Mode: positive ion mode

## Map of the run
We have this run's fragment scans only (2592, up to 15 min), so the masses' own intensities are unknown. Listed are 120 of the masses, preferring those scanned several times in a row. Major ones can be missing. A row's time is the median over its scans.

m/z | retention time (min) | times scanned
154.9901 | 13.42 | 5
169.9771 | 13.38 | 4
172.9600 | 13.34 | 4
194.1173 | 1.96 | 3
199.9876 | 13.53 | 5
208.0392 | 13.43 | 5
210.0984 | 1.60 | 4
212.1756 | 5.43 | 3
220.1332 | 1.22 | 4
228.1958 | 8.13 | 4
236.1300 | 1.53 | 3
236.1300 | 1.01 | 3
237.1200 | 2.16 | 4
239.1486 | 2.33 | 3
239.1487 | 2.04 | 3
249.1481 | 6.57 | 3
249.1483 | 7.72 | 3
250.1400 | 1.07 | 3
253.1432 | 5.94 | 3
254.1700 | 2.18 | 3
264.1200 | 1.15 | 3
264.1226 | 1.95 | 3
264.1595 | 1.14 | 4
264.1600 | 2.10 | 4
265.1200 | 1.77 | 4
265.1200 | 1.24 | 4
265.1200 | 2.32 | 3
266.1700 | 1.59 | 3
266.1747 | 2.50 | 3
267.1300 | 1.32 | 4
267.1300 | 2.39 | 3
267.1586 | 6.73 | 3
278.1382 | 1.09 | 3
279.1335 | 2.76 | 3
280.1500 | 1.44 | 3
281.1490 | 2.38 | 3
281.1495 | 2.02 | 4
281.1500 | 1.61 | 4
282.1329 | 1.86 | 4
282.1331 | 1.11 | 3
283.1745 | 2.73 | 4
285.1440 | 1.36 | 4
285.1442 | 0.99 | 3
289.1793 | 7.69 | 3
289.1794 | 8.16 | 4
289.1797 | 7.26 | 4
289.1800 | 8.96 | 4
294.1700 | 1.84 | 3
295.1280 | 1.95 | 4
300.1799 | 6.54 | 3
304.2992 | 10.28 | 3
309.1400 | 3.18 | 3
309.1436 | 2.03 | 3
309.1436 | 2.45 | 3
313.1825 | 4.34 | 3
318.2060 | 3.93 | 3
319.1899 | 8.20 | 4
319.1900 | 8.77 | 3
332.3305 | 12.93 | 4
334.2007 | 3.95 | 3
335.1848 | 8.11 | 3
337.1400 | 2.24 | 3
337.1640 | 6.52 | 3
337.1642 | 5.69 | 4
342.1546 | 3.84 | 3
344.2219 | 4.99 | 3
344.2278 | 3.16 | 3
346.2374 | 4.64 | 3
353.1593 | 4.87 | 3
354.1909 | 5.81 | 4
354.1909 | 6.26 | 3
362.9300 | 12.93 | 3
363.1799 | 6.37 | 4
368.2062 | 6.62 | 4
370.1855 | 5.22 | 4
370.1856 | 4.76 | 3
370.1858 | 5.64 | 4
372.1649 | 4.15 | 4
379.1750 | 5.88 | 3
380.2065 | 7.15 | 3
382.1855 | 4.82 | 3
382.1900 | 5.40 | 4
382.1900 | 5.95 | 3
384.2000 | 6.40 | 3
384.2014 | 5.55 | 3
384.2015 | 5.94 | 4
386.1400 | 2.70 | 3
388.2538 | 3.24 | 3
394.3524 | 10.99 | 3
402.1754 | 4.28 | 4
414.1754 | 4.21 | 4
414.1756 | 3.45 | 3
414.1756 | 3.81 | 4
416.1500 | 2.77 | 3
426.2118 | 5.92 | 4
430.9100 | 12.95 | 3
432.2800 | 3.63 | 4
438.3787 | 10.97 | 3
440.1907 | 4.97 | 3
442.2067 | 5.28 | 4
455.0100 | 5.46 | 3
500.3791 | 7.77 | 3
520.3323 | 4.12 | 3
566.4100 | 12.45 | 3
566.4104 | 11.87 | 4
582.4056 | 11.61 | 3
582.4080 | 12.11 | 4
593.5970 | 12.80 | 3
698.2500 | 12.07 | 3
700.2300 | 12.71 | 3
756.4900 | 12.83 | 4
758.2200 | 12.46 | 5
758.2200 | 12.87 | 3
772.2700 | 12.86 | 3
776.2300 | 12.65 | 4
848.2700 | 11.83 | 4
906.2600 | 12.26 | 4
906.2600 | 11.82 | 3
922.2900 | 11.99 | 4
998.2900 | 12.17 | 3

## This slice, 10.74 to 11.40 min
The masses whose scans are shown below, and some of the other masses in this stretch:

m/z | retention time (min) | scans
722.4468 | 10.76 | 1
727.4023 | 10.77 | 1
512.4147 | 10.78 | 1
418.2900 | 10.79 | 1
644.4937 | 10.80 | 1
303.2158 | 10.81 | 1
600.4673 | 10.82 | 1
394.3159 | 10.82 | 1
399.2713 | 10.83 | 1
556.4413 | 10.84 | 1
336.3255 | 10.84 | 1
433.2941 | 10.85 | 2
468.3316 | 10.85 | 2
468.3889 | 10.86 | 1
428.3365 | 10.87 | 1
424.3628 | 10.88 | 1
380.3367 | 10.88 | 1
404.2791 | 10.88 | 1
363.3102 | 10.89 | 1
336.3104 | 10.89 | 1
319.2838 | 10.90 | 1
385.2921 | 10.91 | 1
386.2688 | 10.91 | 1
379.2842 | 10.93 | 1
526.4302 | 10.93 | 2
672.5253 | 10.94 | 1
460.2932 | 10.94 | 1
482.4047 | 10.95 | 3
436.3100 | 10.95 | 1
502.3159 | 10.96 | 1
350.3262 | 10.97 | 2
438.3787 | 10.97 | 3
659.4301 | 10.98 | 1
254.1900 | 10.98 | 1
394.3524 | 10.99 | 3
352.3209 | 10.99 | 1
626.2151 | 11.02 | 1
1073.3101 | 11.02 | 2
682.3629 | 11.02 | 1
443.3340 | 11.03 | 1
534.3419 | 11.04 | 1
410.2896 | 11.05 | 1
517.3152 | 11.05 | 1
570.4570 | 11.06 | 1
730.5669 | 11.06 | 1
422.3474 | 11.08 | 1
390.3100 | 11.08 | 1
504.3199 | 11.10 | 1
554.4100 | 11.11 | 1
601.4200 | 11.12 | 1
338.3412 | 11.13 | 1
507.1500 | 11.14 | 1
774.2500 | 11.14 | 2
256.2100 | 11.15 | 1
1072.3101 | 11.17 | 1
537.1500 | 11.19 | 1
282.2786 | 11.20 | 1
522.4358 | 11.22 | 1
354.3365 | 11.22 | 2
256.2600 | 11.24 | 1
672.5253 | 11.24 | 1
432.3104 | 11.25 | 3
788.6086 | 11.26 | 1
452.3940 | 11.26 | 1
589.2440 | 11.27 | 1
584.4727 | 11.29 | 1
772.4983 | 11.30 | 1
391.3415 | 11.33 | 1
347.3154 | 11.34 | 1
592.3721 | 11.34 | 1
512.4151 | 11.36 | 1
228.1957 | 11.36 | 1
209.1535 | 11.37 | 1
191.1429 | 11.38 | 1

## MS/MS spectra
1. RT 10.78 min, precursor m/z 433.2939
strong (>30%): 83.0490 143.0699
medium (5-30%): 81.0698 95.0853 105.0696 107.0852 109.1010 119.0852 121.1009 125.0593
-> Composition C26H41O5+; not identified further.
Peak assignments: 81.0698 C6H9+; 83.0490 C5H7O+; 95.0853 C7H11+; 105.0696 C8H9+; 107.0852 C8H11+; 109.1010 C8H13+; 119.0852 C9H11+; 121.1009 C9H13+; 125.0593 C7H9O2+; 143.0699 C7H11O3+

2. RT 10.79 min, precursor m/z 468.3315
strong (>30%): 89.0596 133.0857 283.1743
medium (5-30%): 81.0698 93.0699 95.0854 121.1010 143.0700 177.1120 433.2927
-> C26H46NO6+; most likely C26H42O6 as [M+NH4]+. No structure assigned.
Peak assignments: 81.0698 C6H9+; 93.0699 C7H9+; 95.0854 C7H11+; 121.1010 C9H13+; 143.0700 C7H11O3+; 433.2927 C26H41O5+ loss of H2O + NH3

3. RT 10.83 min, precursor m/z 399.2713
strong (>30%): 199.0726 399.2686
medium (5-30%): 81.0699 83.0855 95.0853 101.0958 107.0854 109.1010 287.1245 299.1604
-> C20H40NaO6+; most likely C20H40O6 as [M+Na]+. No structure assigned. This ion alone may not settle the call.
Peak assignments: 81.0699 C6H9+; 83.0855 C6H11+; 95.0853 C7H11+; 101.0958 C6H13O+; 107.0854 C8H11+; 109.1010 C8H13+; 399.2686 C20H40NaO6+ (precursor)

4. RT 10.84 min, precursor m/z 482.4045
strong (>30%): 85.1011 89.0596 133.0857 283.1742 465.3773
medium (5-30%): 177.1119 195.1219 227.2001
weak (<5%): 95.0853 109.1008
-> C25H56NO7+; most likely C25H52O7 as [M+NH4]+. No structure assigned.
Peak assignments: 85.1011 C6H13+; 95.0853 C7H11+; 109.1008 C8H13+; 195.1219 C8H19O5+; 227.2001 C14H27O2+; 283.1742 C12H27O7+; 465.3773 C25H53O7+ loss of NH3

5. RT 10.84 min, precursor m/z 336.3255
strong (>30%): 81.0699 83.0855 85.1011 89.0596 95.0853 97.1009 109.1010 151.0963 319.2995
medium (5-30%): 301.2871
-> Tentative composition C22H42NO+.
Peak assignments: 81.0699 C6H9+; 83.0855 C6H11+; 85.1011 C6H13+; 95.0853 C7H11+; 97.1009 C7H13+; 109.1010 C8H13+; 319.2995 C22H39O+ loss of NH3

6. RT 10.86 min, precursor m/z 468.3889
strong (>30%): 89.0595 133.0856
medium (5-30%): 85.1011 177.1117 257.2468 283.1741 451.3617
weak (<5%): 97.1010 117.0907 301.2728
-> C24H54NO7+; most likely C24H50O7 as [M+NH4]+. No structure assigned.
Ranked candidates for C24H50O7 [M+NH4]+: 0.38 Hexaethylene glycol monododecyl ether, CCCCCCCCCCCCOCCOCCOCCOCCOCCOCCO; 0.05 CCCCCCCCCCC(C)OCCOCCOCCOCCOCCOCCO (in silico); 0.57 none of these
Peak assignments: 85.1011 C6H13+; 97.1010 C7H13+; 257.2468 C16H33O2+; 283.1741 C12H27O7+; 451.3617 C24H51O7+ loss of NH3

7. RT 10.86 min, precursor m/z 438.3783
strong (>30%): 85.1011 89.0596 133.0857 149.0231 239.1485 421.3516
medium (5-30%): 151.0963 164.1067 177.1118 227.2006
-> C23H52NO6+; most likely C23H48O6 as [M+NH4]+. No structure assigned.
Peak assignments: 85.1011 C6H13+; 151.0963 C6H15O4+; 164.1067 C10H14NO+; 227.2006 C14H27O2+; 239.1485 C10H23O6+; 421.3516 C23H49O6+ loss of NH3

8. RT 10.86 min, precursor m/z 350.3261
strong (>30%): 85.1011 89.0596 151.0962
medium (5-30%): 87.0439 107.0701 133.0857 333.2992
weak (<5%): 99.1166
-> Tentatively 2-[2-(2-tridecoxyethoxy)ethoxy]ethanol, CCCCCCCCCCCCCOCCOCCOCCO or a related isomer (C19H40O4, [M+NH4]+).
Peak assignments: 85.1011 C6H13+; 87.0439 C4H7O2+; 107.0701 C4H11O3+; 151.0962 C6H15O4+; 333.2992 C19H41O4+ loss of NH3

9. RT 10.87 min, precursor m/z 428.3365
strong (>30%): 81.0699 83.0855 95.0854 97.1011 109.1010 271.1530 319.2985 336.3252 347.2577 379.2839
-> Composition C24H46NO5+; not identified further.
Peak assignments: 81.0699 C6H9+; 83.0855 C6H11+; 95.0854 C7H11+; 97.1011 C7H13+; 109.1010 C8H13+; 271.1530 C14H23O5+; 319.2985 C22H39O+; 336.3252 C22H42NO+ loss of C2H4O4; 347.2577 C22H35O3+; 379.2839 C23H39O4+

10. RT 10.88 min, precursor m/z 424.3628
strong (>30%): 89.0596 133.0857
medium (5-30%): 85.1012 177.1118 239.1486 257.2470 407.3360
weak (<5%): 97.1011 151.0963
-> Likely Laureth-5, CCCCCCCCCCCCOCCOCCOCCOCCOCCO or a close isomer (C22H46O6, [M+NH4]+). Likely class: Organooxygen compounds.
Peak assignments: 85.1012 C6H13+; 151.0963 C6H15O4+; 239.1486 C10H23O6+; 407.3360 C22H47O6+ loss of NH3

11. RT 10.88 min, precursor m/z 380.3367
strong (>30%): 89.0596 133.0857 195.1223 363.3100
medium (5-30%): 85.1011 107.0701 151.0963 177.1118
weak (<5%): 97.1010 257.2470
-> Likely 3,6,9,12-Tetraoxatetracosan-1-ol, CCCCCCCCCCCCOCCOCCOCCOCCO or a close isomer (C20H42O5, [M+NH4]+).
Peak assignments: 85.1011 C6H13+; 107.0701 C4H11O3+; 151.0963 C6H15O4+; 195.1223 C8H19O5+; 363.3100 C20H43O5+ loss of NH3

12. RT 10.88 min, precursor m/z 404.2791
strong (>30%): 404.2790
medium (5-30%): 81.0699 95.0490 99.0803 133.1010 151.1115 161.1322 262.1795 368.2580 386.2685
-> Composition C24H38NO4+; not identified further.
Peak assignments: 81.0699 C6H9+; 95.0490 C6H7O+; 99.0803 C6H11O+; 133.1010 C10H13+; 151.1115 C10H15O+; 161.1322 C12H17+; 262.1795 C16H24NO2+; 368.2580 C24H34NO2+ loss of 2 H2O; 386.2685 C24H36NO3+ loss of H2O; 404.2790 C24H38NO4+ (precursor)

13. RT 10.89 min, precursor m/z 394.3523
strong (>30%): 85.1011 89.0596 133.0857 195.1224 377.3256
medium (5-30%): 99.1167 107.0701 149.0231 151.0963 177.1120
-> C21H48NO5+; most likely C21H44O5 as [M+NH4]+. No structure assigned. Likely class: Organooxygen compounds.
Ranked candidates for C21H44O5 [M+NH4]+: 0.13 2-[2-[2-(2-tridecoxyethoxy)ethoxy]ethoxy]ethanol, CCCCCCCCCCCCCOCCOCCOCCOCCO; 0.06 2-[2-[2-(2-tridecan-7-yloxyethoxy)ethoxy]ethoxy]ethanol, CCCCCCC(CCCCCC)OCCOCCOCCOCCO; 0.04 CCCCCCCCCCCC(C)OCCOCCOCCOCCO (in silico); 0.77 none of these
Peak assignments: 85.1011 C6H13+; 99.1167 C7H15+; 107.0701 C4H11O3+; 151.0963 C6H15O4+; 195.1224 C8H19O5+; 377.3256 C21H45O5+ loss of NH3

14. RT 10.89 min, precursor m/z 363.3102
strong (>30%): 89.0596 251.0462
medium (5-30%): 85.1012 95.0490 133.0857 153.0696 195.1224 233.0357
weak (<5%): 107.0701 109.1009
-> Elutes with scan 11, and the two masses fit one molecule, C20H42O5, as [M+NH4]+ there and [M+H]+ here. So this ion is probably C20H43O5+.

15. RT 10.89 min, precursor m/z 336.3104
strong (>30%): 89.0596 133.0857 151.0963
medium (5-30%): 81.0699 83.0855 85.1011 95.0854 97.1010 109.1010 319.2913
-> Likely Triethylene Glycol Monododecyl Ether, CCCCCCCCCCCCOCCOCCOCCO or a close isomer (C18H38O4, [M+NH4]+).
Peak assignments: 81.0699 C6H9+; 83.0855 C6H11+; 85.1011 C6H13+; 95.0854 C7H11+; 97.1010 C7H13+; 109.1010 C8H13+; 151.0963 C6H15O4+

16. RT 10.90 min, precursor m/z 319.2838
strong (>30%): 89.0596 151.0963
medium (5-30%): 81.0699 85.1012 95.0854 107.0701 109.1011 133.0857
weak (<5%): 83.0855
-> Elutes with scan 15, and the two masses fit one molecule, C18H38O4, as [M+NH4]+ there and [M+H]+ here. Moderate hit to Triethylene Glycol Monododecyl Ether, CCCCCCCCCCCCOCCOCCOCCO; C18H38O4 as [M+H]+. The formula is firmer than the structure. Chain, branch and double-bond positions are not determined.
Peak assignments: 85.1012 C6H13+; 107.0701 C4H11O3+; 151.0963 C6H15O4+

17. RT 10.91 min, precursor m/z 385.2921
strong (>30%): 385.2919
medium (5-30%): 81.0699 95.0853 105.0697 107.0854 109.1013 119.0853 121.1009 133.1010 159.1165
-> Comes out with scan 11, and the two masses fit one molecule, C20H42O5, as [M+NH4]+ there and [M+Na]+ here. Tentatively 3,6,9,12-Tetraoxatetracosan-1-ol, CCCCCCCCCCCCOCCOCCOCCOCCO or a related isomer (C20H42O5, [M+Na]+). This ion alone may not settle the call.
Peak assignments: 81.0699 C6H9+; 95.0853 C7H11+; 105.0697 C8H9+; 107.0854 C8H11+; 109.1013 C8H13+; 119.0853 C9H11+; 121.1009 C9H13+; 133.1010 C10H13+; 159.1165 C12H15+; 385.2919 C20H42NaO5+ (precursor)

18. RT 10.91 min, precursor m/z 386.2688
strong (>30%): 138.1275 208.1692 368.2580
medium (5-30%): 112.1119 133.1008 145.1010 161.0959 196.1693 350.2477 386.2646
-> Composition C24H36NO3+; not identified further.
Peak assignments: 112.1119 C7H14N+; 133.1008 C10H13+; 138.1275 C9H16N+; 145.1010 C11H13+; 161.0959 C11H13O+; 196.1693 C12H22NO+; 208.1692 C13H22NO+; 350.2477 C24H32NO+ loss of 2 H2O; 368.2580 C24H34NO2+ loss of H2O; 386.2646 C24H36NO3+ (precursor)

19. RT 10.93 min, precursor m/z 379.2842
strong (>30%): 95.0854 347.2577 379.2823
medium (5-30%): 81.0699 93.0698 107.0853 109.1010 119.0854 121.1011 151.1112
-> Composition C23H39O4+; not identified further.
Peak assignments: 81.0699 C6H9+; 93.0698 C7H9+; 95.0854 C7H11+; 107.0853 C8H11+; 109.1010 C8H13+; 119.0854 C9H11+; 121.1011 C9H13+; 151.1112 C10H15O+; 347.2577 C22H35O3+ loss of CH4O; 379.2823 C23H39O4+ (precursor)

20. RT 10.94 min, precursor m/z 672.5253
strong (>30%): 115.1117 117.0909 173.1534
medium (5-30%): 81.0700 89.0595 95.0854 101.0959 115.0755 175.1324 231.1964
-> C34H74NO11+; most likely C34H70O11 as [M+NH4]+. No structure assigned.
Ranked candidates for C34H70O11 [M+NH4]+: 0.15 CCCCOC(C)COC(C)COC(C)COC(C)COC(C)COC(C)COC(C)COC(C)COC(C)COC(C)CO; 0.12 CCCCOCC(C)OCC(C)OCC(C)OCC(C)OCC(C)OCC(C)OCC(C)OCC(C)OCC(C)OCC(C)O (in silico); 0.73 none of these
Peak assignments: 81.0700 C6H9+; 89.0595 C4H9O2+; 95.0854 C7H11+; 101.0959 C6H13O+; 115.0755 C6H11O2+; 115.1117 C7H15O+; 117.0909 C6H13O2+; 173.1534 C10H21O2+; 175.1324 C9H19O3+

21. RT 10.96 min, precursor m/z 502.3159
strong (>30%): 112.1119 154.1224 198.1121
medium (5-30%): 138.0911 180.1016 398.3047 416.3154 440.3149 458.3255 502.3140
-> Composition C29H44NO6+; not identified further.
Peak assignments: 112.1119 C7H14N+; 138.0911 C8H12NO+; 154.1224 C9H16NO+; 180.1016 C10H14NO2+; 198.1121 C10H16NO3+; 398.3047 C26H40NO2+; 416.3154 C26H42NO3+ loss of C3H2O3; 440.3149 C28H42NO3+ loss of CH2O3; 458.3255 C28H44NO4+ loss of CO2; 502.3140 C29H44NO6+ (precursor)

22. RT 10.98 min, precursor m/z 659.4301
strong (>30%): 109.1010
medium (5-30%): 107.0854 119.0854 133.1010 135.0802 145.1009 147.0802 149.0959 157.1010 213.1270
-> [M+H]+ of Fucoxanthin (C42H58O6); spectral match. CC(=O)OC1CC(C)(C)C(=C=CC(C)=CC=CC(C)=CC=CC=C(C)C=CC=C(C)C(=O)CC23OC2(C)CC(O)CC3(C)C)C(C)(O)C1.
Peak assignments: 107.0854 C8H11+; 109.1010 C8H13+; 119.0854 C9H11+; 133.1010 C10H13+; 135.0802 C9H11O+; 145.1009 C11H13+; 147.0802 C10H11O+; 149.0959 C10H13O+; 157.1010 C12H13+; 213.1270 C15H17O+

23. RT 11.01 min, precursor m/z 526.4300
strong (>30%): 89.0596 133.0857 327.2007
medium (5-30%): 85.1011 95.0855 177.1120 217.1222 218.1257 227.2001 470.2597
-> C27H60NO8+; most likely C27H56O8 as [M+NH4]+. No structure assigned.
Ranked candidates for C27H56O8 [M+NH4]+: 0.19 CCCCCCCCCCCCCOCCOCCOCCOCCOCCOCCOCCO; 0.10 CCCCCCCCCCCC(C)OCCOCCOCCOCCOCCOCCOCCO (in silico); 0.71 none of these
Peak assignments: 85.1011 C6H13+; 95.0855 C7H11+; 217.1222 C14H17O2+; 227.2001 C14H27O2+; 327.2007 C14H31O8+

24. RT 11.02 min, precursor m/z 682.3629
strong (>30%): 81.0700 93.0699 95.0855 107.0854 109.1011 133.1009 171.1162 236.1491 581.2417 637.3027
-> Formula candidates: C31H56NO15+ 0.67. Assuming C31H56NO15+: assigned product ions: 581.2417 C25H41O15+, 236.1491 C10H22NO5+, 171.1162 C13H15+, 133.1009 C10H13+, 109.1011 C8H13+, 107.0854 C8H11+, 95.0855 C7H11+, 93.0699 C7H9+, 81.0700 C6H9+. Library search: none.

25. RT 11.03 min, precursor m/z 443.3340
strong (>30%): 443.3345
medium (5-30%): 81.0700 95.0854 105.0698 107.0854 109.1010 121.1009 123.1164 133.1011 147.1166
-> Elutes with scan 7, and the two masses fit one molecule, C23H48O6, as [M+NH4]+ there and [M+Na]+ here. So this ion is probably C23H48NaO6+.
Peak assignments: 81.0700 C6H9+; 95.0854 C7H11+; 105.0698 C8H9+; 107.0854 C8H11+; 109.1010 C8H13+; 121.1009 C9H13+; 123.1164 C9H15+; 133.1011 C10H13+; 147.1166 C11H15+; 443.3345 C23H48NaO6+ (precursor)

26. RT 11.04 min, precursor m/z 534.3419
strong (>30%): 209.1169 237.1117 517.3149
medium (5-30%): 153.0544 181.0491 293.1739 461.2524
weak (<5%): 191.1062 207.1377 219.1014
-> C30H48NO7+; most likely C30H44O7 as [M+NH4]+. No structure assigned.
Peak assignments: 153.0544 C8H9O3+; 181.0491 C9H9O4+; 191.1062 C12H15O2+; 209.1169 C12H17O3+; 237.1117 C13H17O4+; 293.1739 C17H25O4+; 461.2524 C26H37O7+ loss of C4H11N; 517.3149 C30H45O7+ loss of NH3

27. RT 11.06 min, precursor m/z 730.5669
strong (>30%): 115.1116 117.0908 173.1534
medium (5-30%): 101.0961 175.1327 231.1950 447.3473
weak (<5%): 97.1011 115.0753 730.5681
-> C37H80NO12+; most likely C37H76O12 as [M+NH4]+. No structure assigned. Likely class: Organooxygen compounds.
Ranked candidates for C37H76O12 [M+NH4]+: 0.38 CCCCOCC(C)OCC(C)OCC(C)OCC(C)OCC(C)OCC(C)OCC(C)OCC(C)OCC(C)OCC(C)OCC(C)O; 0.13 CCCCOC(C)COC(C)COC(C)COC(C)COC(C)COC(C)COC(C)COC(C)COC(C)COC(C)COC(C)CO; 0.03 CCCCOCCCOCCCOCCCOCCCOCCCOCCCOCCCOCCCOCCCOCCCOCCCO; 0.46 none of these
Peak assignments: 101.0961 C6H13O+; 115.1116 C7H15O+; 117.0908 C6H13O2+; 173.1534 C10H21O2+; 175.1327 C9H19O3+; 231.1950 C13H27O3+; 730.5681 C37H80NO12+ (precursor)

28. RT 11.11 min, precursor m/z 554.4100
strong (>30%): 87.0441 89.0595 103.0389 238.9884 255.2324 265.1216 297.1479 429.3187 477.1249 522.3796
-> Low-mass fragments fit 103.0389 C4H7O3+, 89.0595 C4H9O2+, 87.0441 C4H7O2+. Commonly read as 89.0595 (polyethylene glycol unit), though other structures fit. Formula: undetermined. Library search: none.

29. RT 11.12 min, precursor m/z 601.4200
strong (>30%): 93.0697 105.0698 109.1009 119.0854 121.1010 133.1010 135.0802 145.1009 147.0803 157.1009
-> Low-mass fragments fit 157.1009 C12H13+, 145.1009 C11H13+, 135.0802 C9H11O+, 133.1010 C10H13+, 121.1010 C9H13+, 119.0854 C9H11+, 109.1009 C8H13+, 105.0698 C8H9+, 93.0697 C7H9+. Formula: undetermined. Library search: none.

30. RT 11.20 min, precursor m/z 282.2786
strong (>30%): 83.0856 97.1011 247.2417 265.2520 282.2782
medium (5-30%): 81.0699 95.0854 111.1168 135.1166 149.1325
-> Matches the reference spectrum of FA 18:1 amide: C18H35NO, ion [M+H]+. Double-bond position and branching are not determined.
Peak assignments: 81.0699 C6H9+; 83.0856 C6H11+; 95.0854 C7H11+; 97.1011 C7H13+; 111.1168 C8H15+; 135.1166 C10H15+; 149.1325 C11H17+; 247.2417 C18H31+ loss of H2O + NH3; 265.2520 C18H33O+ loss of NH3; 282.2782 C18H36NO+ (precursor)

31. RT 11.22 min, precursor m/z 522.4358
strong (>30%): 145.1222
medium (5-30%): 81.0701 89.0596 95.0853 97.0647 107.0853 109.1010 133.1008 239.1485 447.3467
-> Tentative composition C28H60NO7+. This ion alone may not settle the call.
Peak assignments: 81.0701 C6H9+; 95.0853 C7H11+; 97.0647 C6H9O+; 107.0853 C8H11+; 109.1010 C8H13+; 133.1008 C10H13+; 145.1222 C8H17O2+; 239.1485 C10H23O6+

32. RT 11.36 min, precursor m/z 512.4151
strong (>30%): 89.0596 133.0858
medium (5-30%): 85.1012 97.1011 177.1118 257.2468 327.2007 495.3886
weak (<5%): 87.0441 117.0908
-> Composition C26H58NO8+; not identified further. Likely class: Organooxygen compounds.
Peak assignments: 85.1012 C6H13+; 87.0441 C4H7O2+; 89.0596 C4H9O2+; 97.1011 C7H13+; 117.0908 C6H13O2+; 133.0858 C6H13O3+; 177.1118 C8H17O4+; 257.2468 C16H33O2+; 327.2007 C14H31O8+; 495.3886 C26H55O8+ loss of NH3

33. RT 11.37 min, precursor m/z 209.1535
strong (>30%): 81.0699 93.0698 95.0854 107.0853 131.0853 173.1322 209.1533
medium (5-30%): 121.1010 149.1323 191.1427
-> Composition C13H21O2+; not identified further.
Peak assignments: 81.0699 C6H9+; 93.0698 C7H9+; 95.0854 C7H11+; 107.0853 C8H11+; 121.1010 C9H13+ loss of C4H8O2; 131.0853 C10H11+; 149.1323 C11H17+ loss of C2H4O2; 173.1322 C13H17+ loss of 2 H2O; 191.1427 C13H19O+ loss of H2O; 209.1533 C13H21O2+ (precursor)

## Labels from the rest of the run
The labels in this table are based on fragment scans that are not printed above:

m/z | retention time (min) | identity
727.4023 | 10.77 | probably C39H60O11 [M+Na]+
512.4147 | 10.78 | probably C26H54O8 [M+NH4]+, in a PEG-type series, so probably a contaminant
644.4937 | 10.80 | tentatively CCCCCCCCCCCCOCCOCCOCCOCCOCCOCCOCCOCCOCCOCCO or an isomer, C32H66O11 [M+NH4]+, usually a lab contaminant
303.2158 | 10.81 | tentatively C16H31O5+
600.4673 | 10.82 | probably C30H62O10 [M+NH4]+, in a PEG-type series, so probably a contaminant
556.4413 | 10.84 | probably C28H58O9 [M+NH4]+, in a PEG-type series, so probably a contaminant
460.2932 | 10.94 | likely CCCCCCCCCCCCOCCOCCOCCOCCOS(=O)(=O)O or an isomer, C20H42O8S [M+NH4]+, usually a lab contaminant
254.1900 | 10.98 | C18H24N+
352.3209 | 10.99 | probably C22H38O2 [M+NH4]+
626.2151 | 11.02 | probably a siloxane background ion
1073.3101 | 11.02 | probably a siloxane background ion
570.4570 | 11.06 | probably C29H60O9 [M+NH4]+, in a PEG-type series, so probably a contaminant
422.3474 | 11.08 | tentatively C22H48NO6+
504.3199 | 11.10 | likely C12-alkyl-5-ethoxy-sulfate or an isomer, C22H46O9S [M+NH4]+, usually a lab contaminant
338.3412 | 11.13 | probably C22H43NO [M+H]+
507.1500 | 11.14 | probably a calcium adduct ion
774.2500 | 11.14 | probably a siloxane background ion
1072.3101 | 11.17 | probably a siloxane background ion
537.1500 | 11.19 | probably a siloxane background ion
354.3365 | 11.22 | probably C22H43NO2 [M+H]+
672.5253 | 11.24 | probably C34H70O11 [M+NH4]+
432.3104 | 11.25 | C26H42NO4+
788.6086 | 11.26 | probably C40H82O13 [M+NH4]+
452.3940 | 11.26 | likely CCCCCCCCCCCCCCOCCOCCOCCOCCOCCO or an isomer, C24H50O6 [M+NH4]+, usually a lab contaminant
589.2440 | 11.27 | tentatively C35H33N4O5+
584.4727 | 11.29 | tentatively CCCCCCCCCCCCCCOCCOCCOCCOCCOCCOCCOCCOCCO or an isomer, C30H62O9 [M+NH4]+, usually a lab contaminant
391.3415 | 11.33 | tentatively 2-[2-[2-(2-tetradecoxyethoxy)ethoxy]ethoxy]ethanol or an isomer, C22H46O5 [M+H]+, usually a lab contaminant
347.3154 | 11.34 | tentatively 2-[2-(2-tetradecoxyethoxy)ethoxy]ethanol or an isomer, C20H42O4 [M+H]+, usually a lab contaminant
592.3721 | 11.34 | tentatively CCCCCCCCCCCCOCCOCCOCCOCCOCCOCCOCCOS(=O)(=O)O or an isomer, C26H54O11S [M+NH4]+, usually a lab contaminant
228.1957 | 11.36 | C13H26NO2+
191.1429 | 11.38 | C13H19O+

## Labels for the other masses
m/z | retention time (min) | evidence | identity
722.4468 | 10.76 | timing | probably [M+NH4]+ of the molecule that gives 727.4023 (C39H60O11)
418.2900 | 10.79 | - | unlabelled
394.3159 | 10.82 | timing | probably [M+NH4]+ of the molecule that gives 399.2713 (C20H40O6)
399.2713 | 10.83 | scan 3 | probably C20H40O6 [M+Na]+
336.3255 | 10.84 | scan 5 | tentatively C22H42NO+
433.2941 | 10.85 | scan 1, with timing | probably [M+H-H2O]+ of the molecule that gives 468.3316 (C26H42O6)
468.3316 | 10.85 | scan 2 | probably C26H42O6 [M+NH4]+
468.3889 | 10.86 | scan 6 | probably C24H50O7 [M+NH4]+, in a PEG-type series, so probably a contaminant
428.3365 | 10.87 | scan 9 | C24H46NO5+
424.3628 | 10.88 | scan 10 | likely Laureth-5 or an isomer, C22H46O6 [M+NH4]+, usually a lab contaminant
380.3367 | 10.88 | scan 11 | likely 3,6,9,12-Tetraoxatetracosan-1-ol or an isomer, C20H42O5 [M+NH4]+, usually a lab contaminant
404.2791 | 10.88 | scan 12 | C24H38NO4+
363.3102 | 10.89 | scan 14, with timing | probably [M+H]+ of the molecule that gives 380.3367 (likely 3,6,9,12-Tetraoxatetracosan-1-ol or an isomer), usually a lab contaminant
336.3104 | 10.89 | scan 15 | likely Triethylene Glycol Monododecyl Ether or an isomer, C18H38O4 [M+NH4]+, usually a lab contaminant
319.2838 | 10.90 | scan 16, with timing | probably [M+H]+ of the molecule that gives 336.3104 (likely Triethylene Glycol Monododecyl Ether or an isomer), usually a lab contaminant
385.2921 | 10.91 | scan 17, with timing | probably [M+Na]+ of the molecule that gives 380.3367 (likely 3,6,9,12-Tetraoxatetracosan-1-ol or an isomer), usually a lab contaminant
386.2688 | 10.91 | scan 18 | C24H36NO3+
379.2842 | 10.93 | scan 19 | C23H39O4+
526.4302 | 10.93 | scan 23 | probably C27H56O8 [M+NH4]+, in a PEG-type series, so probably a contaminant
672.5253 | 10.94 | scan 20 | probably C34H70O11 [M+NH4]+
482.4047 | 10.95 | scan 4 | probably C25H52O7 [M+NH4]+, in a PEG-type series, so probably a contaminant
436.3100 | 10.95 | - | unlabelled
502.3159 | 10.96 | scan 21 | C29H44NO6+
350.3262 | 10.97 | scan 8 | tentatively 2-[2-(2-tridecoxyethoxy)ethoxy]ethanol or an isomer, C19H40O4 [M+NH4]+, usually a lab contaminant
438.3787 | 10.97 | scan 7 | probably C23H48O6 [M+NH4]+, in a PEG-type series, so probably a contaminant
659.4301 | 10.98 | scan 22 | putatively Fucoxanthin, C42H58O6 [M+H]+
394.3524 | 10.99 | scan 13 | probably C21H44O5 [M+NH4]+, in a PEG-type series, so probably a contaminant
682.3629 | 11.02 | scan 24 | unlabelled
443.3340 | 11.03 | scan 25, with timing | probably [M+Na]+ of the molecule that gives 438.3787 (C23H48O6), in a PEG-type series, so probably a contaminant
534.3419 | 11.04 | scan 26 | probably C30H44O7 [M+NH4]+
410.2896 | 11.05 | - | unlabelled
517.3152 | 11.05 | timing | probably [M+H]+ of the molecule that gives 534.3419 (C30H44O7)
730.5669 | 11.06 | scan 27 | probably C37H76O12 [M+NH4]+
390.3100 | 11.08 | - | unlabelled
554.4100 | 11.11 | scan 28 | unlabelled
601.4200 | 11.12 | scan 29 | unlabelled
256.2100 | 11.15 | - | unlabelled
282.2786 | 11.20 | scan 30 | putatively FA 18:1 amide, C18H35NO [M+H]+, usually a lab contaminant
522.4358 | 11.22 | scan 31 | tentatively C28H60NO7+
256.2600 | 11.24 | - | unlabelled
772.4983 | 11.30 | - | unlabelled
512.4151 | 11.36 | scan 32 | C26H58NO8+, in a PEG-type series, so probably a contaminant
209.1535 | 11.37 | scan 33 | C13H21O2+

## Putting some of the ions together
- At 10.77 min, 2 masses probably come from one molecule, C39H60O11: 727.4023 [M+Na]+ and 722.4468 [M+NH4]+.
- At 10.83 min, 2 masses probably come from one molecule, C20H40O6: 399.2713 [M+Na]+ and 394.3159 [M+NH4]+.
- At 10.85 min, 2 masses probably come from one molecule, C26H42O6: 468.3316 [M+NH4]+ and 433.2941 [M+H-H2O]+.
- At 10.88 min, 3 masses probably come from one molecule, likely 3,6,9,12-Tetraoxatetracosan-1-ol or an isomer (C20H42O5), usually a lab contaminant: 380.3367 [M+NH4]+, 363.3102 [M+H]+ and 385.2921 [M+Na]+.
- At 10.89 min, 2 masses probably come from one molecule, likely Triethylene Glycol Monododecyl Ether or an isomer (C18H38O4), usually a lab contaminant: 336.3104 [M+NH4]+ and 319.2838 [M+H]+.
- At 10.97 min, 2 masses probably come from one molecule, C23H48O6, in a PEG-type series, so probably a contaminant: 438.3787 [M+NH4]+ and 443.3340 [M+Na]+.
- At 11.04 min, 2 masses probably come from one molecule, C30H44O7: 534.3419 [M+NH4]+ and 517.3152 [M+H]+.